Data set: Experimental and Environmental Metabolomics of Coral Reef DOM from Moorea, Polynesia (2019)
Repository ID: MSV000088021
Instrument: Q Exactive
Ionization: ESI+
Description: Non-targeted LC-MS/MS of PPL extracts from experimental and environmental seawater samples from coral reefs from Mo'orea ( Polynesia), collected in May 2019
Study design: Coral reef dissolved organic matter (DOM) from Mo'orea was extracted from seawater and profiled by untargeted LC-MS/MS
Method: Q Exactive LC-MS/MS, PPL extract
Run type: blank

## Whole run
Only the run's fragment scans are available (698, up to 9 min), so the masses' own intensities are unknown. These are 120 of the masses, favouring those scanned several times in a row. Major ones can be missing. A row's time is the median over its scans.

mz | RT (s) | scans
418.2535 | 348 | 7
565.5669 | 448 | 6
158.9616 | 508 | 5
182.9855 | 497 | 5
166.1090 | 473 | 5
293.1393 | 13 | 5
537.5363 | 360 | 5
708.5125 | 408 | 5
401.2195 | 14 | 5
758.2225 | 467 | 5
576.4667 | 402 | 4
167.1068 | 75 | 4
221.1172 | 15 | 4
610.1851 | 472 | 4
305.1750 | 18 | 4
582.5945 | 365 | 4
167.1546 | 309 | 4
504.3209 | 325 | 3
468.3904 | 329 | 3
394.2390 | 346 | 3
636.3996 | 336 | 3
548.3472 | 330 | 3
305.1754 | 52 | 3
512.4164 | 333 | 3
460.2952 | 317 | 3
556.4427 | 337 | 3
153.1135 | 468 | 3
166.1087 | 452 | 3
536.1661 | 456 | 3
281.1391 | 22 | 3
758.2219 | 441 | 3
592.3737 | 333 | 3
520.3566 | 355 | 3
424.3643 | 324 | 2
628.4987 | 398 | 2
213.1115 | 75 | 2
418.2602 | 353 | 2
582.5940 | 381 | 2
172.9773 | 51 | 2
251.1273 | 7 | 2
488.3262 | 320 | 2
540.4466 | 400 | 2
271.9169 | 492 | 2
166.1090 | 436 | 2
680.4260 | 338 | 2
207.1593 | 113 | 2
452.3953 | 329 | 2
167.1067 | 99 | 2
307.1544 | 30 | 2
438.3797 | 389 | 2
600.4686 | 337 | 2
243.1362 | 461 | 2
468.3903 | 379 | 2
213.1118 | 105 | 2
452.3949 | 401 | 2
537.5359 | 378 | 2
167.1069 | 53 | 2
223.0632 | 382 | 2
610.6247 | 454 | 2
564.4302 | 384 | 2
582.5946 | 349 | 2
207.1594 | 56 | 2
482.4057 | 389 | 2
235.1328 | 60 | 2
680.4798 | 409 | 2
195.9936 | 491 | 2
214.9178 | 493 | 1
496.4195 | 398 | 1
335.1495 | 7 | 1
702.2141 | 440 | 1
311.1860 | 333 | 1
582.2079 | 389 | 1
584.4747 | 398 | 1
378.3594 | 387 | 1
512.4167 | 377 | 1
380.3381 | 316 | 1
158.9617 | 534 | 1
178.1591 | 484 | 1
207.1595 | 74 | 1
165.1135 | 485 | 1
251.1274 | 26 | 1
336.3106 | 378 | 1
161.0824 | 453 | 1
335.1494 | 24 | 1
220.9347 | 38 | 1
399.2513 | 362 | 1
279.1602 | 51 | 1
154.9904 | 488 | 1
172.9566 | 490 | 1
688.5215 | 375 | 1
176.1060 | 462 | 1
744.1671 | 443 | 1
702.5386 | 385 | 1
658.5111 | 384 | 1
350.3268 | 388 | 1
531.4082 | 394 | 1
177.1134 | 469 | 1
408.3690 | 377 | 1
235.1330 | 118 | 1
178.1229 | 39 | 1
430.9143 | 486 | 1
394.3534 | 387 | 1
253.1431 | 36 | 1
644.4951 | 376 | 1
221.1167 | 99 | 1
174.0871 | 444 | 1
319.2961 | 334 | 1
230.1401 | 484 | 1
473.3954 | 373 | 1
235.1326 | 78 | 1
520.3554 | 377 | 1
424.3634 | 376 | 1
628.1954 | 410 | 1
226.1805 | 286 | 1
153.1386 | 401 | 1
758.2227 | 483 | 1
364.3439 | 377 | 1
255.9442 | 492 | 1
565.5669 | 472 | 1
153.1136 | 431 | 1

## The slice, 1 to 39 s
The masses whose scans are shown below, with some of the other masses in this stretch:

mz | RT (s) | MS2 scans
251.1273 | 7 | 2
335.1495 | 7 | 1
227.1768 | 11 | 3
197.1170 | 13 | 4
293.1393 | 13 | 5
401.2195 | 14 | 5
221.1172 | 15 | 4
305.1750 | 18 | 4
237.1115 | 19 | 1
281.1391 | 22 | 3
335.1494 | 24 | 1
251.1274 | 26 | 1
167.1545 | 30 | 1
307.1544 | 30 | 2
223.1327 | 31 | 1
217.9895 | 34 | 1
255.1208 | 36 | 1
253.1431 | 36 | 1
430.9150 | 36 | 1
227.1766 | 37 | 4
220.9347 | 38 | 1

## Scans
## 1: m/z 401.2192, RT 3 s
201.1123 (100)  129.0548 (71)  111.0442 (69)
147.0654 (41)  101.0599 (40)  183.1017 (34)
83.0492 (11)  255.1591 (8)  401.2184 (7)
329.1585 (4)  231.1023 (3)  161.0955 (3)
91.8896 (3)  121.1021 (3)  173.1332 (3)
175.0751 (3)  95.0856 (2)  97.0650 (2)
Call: Ion formula C20H33O8+; adduct and structure open. Estimated probability 1.00.
Fragment ions:
m/z 401.2184 C20H33O8+ (precursor)
m/z 255.1591 C14H23O4+
m/z 201.1123 C10H17O4+
m/z 183.1017 C10H15O3+
m/z 147.0654 C6H11O4+
m/z 129.0548 C6H9O3+
m/z 111.0442 C6H7O2+
m/z 101.0599 C5H9O2+
m/z 83.0492 C5H7O+

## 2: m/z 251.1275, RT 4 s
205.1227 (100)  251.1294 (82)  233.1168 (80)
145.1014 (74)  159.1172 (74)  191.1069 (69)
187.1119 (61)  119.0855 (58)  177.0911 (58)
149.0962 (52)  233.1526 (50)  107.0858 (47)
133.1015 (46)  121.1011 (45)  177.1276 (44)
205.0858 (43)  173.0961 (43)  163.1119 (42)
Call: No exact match. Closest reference: Eremofortin B, CC(C)=C1CC2(C)C(=CC1=O)C1OC1C(O)C2C ([M+H]+ 249.1485), shifted by +1.9793 (+O -CH2). So [M+H]+ of C14H18O4. The formula is firmer than the structure.
Fragment ions:
m/z 251.1294 C14H19O4+ (precursor)
m/z 233.1168 C14H17O3+ (H2O lost)
m/z 205.1227 C13H17O2+ (CH2O2 lost)
m/z 191.1069 C12H15O2+ (C2H4O2 lost)
m/z 187.1119 C13H15O+ (CH2O2 + H2O lost)
m/z 177.1276 C12H17O+ (C2H2O3 lost)
m/z 177.0911 C11H13O2+ (C3H6O2 lost)
m/z 173.0961 C12H13O+ (C2H6O3 lost)
m/z 163.1119 C11H15O+ (C3H4O3 lost)
m/z 159.1172 C12H15+ (C2H4O4 lost)
m/z 149.0962 C10H13O+
m/z 145.1014 C11H13+
m/z 133.1015 C10H13+
m/z 121.1011 C9H13+
m/z 119.0855 C9H11+
m/z 107.0858 C8H11+

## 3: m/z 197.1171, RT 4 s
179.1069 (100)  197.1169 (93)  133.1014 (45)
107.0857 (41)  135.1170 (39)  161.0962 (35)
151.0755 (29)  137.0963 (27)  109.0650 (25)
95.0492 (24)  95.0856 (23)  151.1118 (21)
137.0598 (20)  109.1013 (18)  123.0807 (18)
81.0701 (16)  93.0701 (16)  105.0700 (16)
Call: C11H16O3, [M+H]+: Loliolide or an isomer (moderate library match). CC1(C)CC(O)CC2(C)OC(=O)C=C12. Class: Benzofurans.
Fragment ions:
m/z 197.1169 C11H17O3+ (precursor)
m/z 179.1069 C11H15O2+ (H2O lost)
m/z 161.0962 C11H13O+ (2 H2O lost)
m/z 151.1118 C10H15O+ (CH2O2 lost)
m/z 151.0755 C9H11O2+ (C2H6O lost)
m/z 137.0963 C9H13O+ (C2H4O2 lost)
m/z 137.0598 C8H9O2+ (C3H8O lost)
m/z 135.1170 C10H15+ (CH2O3 lost)
m/z 133.1014 C10H13+ (CH2O2 + H2O lost)
m/z 123.0807 C8H11O+ (C3H6O2 lost)
m/z 109.1013 C8H13+ (C3H4O3 lost)
m/z 109.0650 C7H9O+ (C4H8O2 lost)
m/z 107.0857 C8H11+ (C3H6O3 lost)
m/z 105.0700 C8H9+ (C3H8O3 lost)
m/z 95.0856 C7H11+
m/z 95.0492 C6H7O+
m/z 93.0701 C7H9+
m/z 81.0701 C6H9+

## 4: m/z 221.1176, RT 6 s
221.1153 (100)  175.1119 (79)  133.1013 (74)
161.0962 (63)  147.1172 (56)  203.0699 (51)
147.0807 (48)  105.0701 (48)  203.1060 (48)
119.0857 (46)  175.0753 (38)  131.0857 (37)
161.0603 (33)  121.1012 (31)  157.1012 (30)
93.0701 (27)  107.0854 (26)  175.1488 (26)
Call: Ion formula C13H17O3+; adduct and structure open. This scan alone may not settle the call. Estimated probability 0.98.
Fragment ions:
m/z 221.1153 C13H17O3+ (precursor)
m/z 203.1060 C13H15O2+ (H2O lost)
m/z 175.1119 C12H15O+ (CH2O2 lost)
m/z 175.0753 C11H11O2+ (C2H6O lost)
m/z 161.0962 C11H13O+ (C2H4O2 lost)
m/z 161.0603 C10H9O2+ (C3H8O lost)
m/z 157.1012 C12H13+ (CH2O2 + H2O lost)
m/z 147.1172 C11H15+ (C2H2O3 lost)
m/z 147.0807 C10H11O+ (C3H6O2 lost)
m/z 133.1013 C10H13+ (C3H4O3 lost)
m/z 131.0857 C10H11+ (C3H6O3 lost)
m/z 121.1012 C9H13+
m/z 119.0857 C9H11+
m/z 107.0854 C8H11+
m/z 105.0701 C8H9+
m/z 93.0701 C7H9+

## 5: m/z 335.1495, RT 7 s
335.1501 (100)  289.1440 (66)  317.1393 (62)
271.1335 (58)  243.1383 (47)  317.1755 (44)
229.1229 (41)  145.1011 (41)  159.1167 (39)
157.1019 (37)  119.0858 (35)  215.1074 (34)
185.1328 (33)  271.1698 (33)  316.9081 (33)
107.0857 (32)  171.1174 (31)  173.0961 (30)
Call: Likely formula C18H22O6 ([M+H]+, ion C18H23O6+). Estimated probability 0.74.
Fragment ions:
m/z 335.1501 C18H23O6+ (precursor)
m/z 317.1393 C18H21O5+ (H2O lost)
m/z 289.1440 C17H21O4+ (CH2O2 lost)
m/z 271.1335 C17H19O3+ (CH2O2 + H2O lost)
m/z 243.1383 C16H19O2+ (C2H4O4 lost)
m/z 229.1229 C15H17O2+
m/z 215.1074 C14H15O2+
m/z 185.1328 C14H17+
m/z 173.0961 C12H13O+
m/z 171.1174 C13H15+
m/z 159.1167 C12H15+
m/z 157.1019 C12H13+
m/z 145.1011 C11H13+
m/z 119.0858 C9H11+
m/z 107.0857 C8H11+

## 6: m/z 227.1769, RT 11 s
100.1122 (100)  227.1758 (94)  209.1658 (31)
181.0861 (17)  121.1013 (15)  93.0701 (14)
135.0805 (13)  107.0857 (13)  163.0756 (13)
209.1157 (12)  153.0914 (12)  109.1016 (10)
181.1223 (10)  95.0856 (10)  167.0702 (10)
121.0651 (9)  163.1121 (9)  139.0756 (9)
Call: Likely formula C12H22N2O2 ([M+H]+, ion C12H23N2O2+). This scan alone may not settle the call. Estimated probability 0.78.
Fragment ions:
m/z 227.1758 C12H23N2O2+ (precursor)
m/z 209.1658 C12H21N2O+ (H2O lost)
m/z 181.1223 C11H17O2+ (CH6N2 lost)
m/z 163.1121 C11H15O+
m/z 153.0914 C9H13O2+ (C3H10N2 lost)
m/z 139.0756 C8H11O2+ (C4H12N2 lost)
m/z 135.0805 C9H11O+
m/z 121.1013 C9H13+
m/z 121.0651 C8H9O+
m/z 109.1016 C8H13+
m/z 107.0857 C8H11+
m/z 100.1122 C6H14N+
m/z 95.0856 C7H11+
m/z 93.0701 C7H9+

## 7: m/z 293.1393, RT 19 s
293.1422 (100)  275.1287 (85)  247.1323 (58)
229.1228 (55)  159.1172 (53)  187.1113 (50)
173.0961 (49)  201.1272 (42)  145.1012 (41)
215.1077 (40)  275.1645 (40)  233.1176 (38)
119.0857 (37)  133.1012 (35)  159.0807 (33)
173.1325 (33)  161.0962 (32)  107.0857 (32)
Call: Probably not a sample metabolite as such: calcium adduct ion, CaC13H26O3Na+. Estimated probability 0.51.

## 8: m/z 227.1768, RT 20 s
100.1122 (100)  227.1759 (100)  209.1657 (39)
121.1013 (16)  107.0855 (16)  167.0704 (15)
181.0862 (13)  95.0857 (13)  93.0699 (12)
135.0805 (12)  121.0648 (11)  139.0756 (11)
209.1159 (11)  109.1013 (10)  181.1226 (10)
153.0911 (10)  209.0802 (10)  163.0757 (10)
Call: Likely formula C12H22N2O2 ([M+H]+, ion C12H23N2O2+). Estimated probability 0.86.
Fragment ions:
m/z 227.1759 C12H23N2O2+ (precursor)
m/z 209.1657 C12H21N2O+ (H2O lost)
m/z 181.1226 C11H17O2+ (CH6N2 lost)
m/z 153.0911 C9H13O2+ (C3H10N2 lost)
m/z 139.0756 C8H11O2+ (C4H12N2 lost)
m/z 135.0805 C9H11O+
m/z 121.1013 C9H13+
m/z 121.0648 C8H9O+
m/z 109.1013 C8H13+
m/z 107.0855 C8H11+
m/z 100.1122 C6H14N+
m/z 95.0857 C7H11+
m/z 93.0699 C7H9+

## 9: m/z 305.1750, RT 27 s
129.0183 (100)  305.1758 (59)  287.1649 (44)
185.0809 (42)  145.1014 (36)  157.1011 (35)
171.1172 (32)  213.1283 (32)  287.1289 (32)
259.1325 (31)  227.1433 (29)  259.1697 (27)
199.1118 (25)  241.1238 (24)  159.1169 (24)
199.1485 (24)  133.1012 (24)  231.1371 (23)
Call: Best ion formula, uncertain: C18H25O4+. Estimated probability 0.89.
Fragment ions:
m/z 305.1758 C18H25O4+ (precursor)
m/z 287.1649 C18H23O3+ (H2O lost)
m/z 259.1697 C17H23O2+ (CH2O2 lost)
m/z 259.1325 C16H19O3+ (C2H6O lost)
m/z 241.1238 C16H17O2+
m/z 231.1371 C15H19O2+ (C3H6O2 lost)
m/z 227.1433 C16H19O+ (C2H6O3 lost)
m/z 213.1283 C15H17O+ (C3H8O3 lost)
m/z 199.1485 C15H19+
m/z 199.1118 C14H15O+
m/z 185.0809 C9H13O4+
m/z 171.1172 C13H15+
m/z 159.1169 C12H15+
m/z 157.1011 C12H13+
m/z 145.1014 C11H13+
m/z 133.1012 C10H13+
m/z 129.0183 C5H5O4+

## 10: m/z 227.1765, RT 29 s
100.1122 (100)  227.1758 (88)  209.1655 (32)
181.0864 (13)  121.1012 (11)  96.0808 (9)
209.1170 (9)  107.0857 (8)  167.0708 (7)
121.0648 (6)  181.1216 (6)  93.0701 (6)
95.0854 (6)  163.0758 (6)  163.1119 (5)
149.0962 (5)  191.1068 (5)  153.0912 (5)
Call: Best ion formula, uncertain: C12H23N2O2+. Estimated probability 0.57.
Fragment ions:
m/z 227.1758 C12H23N2O2+ (precursor)
m/z 209.1655 C12H21N2O+ (H2O lost)
m/z 181.1216 C11H17O2+ (CH6N2 lost)
m/z 163.1119 C11H15O+
m/z 153.0912 C9H13O2+ (C3H10N2 lost)
m/z 149.0962 C10H13O+
m/z 121.1012 C9H13+
m/z 121.0648 C8H9O+
m/z 107.0857 C8H11+
m/z 100.1122 C6H14N+
m/z 96.0808 C6H10N+
m/z 95.0854 C7H11+
m/z 93.0701 C7H9+

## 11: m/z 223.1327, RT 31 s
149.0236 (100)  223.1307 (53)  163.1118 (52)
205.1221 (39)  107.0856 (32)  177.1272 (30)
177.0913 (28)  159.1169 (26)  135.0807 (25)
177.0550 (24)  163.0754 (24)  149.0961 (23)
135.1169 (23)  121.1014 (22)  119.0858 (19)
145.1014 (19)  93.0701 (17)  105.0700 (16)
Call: Ion formula C13H19O3+; adduct and structure open. Estimated probability 1.00.
Fragment ions:
m/z 223.1307 C13H19O3+ (precursor)
m/z 205.1221 C13H17O2+ (H2O lost)
m/z 177.1272 C12H17O+ (CH2O2 lost)
m/z 177.0913 C11H13O2+ (C2H6O lost)
m/z 163.1118 C11H15O+ (C2H4O2 lost)
m/z 163.0754 C10H11O2+ (C3H8O lost)
m/z 159.1169 C12H15+ (CH2O2 + H2O lost)
m/z 149.0961 C10H13O+ (C3H6O2 lost)
m/z 145.1014 C11H13+ (C2H6O3 lost)
m/z 135.1169 C10H15+ (C3H4O3 lost)
m/z 135.0807 C9H11O+ (C4H8O2 lost)
m/z 121.1014 C9H13+
m/z 119.0858 C9H11+
m/z 107.0856 C8H11+
m/z 105.0700 C8H9+
m/z 93.0701 C7H9+

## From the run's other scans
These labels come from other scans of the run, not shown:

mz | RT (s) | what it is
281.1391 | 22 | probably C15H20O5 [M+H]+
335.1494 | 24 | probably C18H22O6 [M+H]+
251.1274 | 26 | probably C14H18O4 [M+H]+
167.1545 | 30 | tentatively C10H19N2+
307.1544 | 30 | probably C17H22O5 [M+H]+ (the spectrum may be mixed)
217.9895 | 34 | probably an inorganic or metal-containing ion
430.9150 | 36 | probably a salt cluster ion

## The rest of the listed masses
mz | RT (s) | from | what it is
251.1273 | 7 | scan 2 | probably C14H18O4 [M+H]+
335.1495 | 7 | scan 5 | probably C18H22O6 [M+H]+
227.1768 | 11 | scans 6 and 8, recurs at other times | probably C12H22N2O2 [M+H]+ (perhaps background, or a peak's tail)
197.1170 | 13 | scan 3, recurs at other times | tentatively Loliolide or an isomer, C11H16O3 [M+H]+ (perhaps background, or a peak's tail)
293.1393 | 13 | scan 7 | probably a calcium adduct ion
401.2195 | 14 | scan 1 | C20H33O8+
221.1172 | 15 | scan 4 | probably C13H17O3+
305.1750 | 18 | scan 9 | tentatively C18H25O4+
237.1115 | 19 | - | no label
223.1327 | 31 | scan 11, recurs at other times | C13H19O3+ (perhaps background, or a peak's tail)
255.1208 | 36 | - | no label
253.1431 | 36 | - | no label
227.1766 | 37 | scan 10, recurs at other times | tentatively C12H23N2O2+ (perhaps background, or a peak's tail)
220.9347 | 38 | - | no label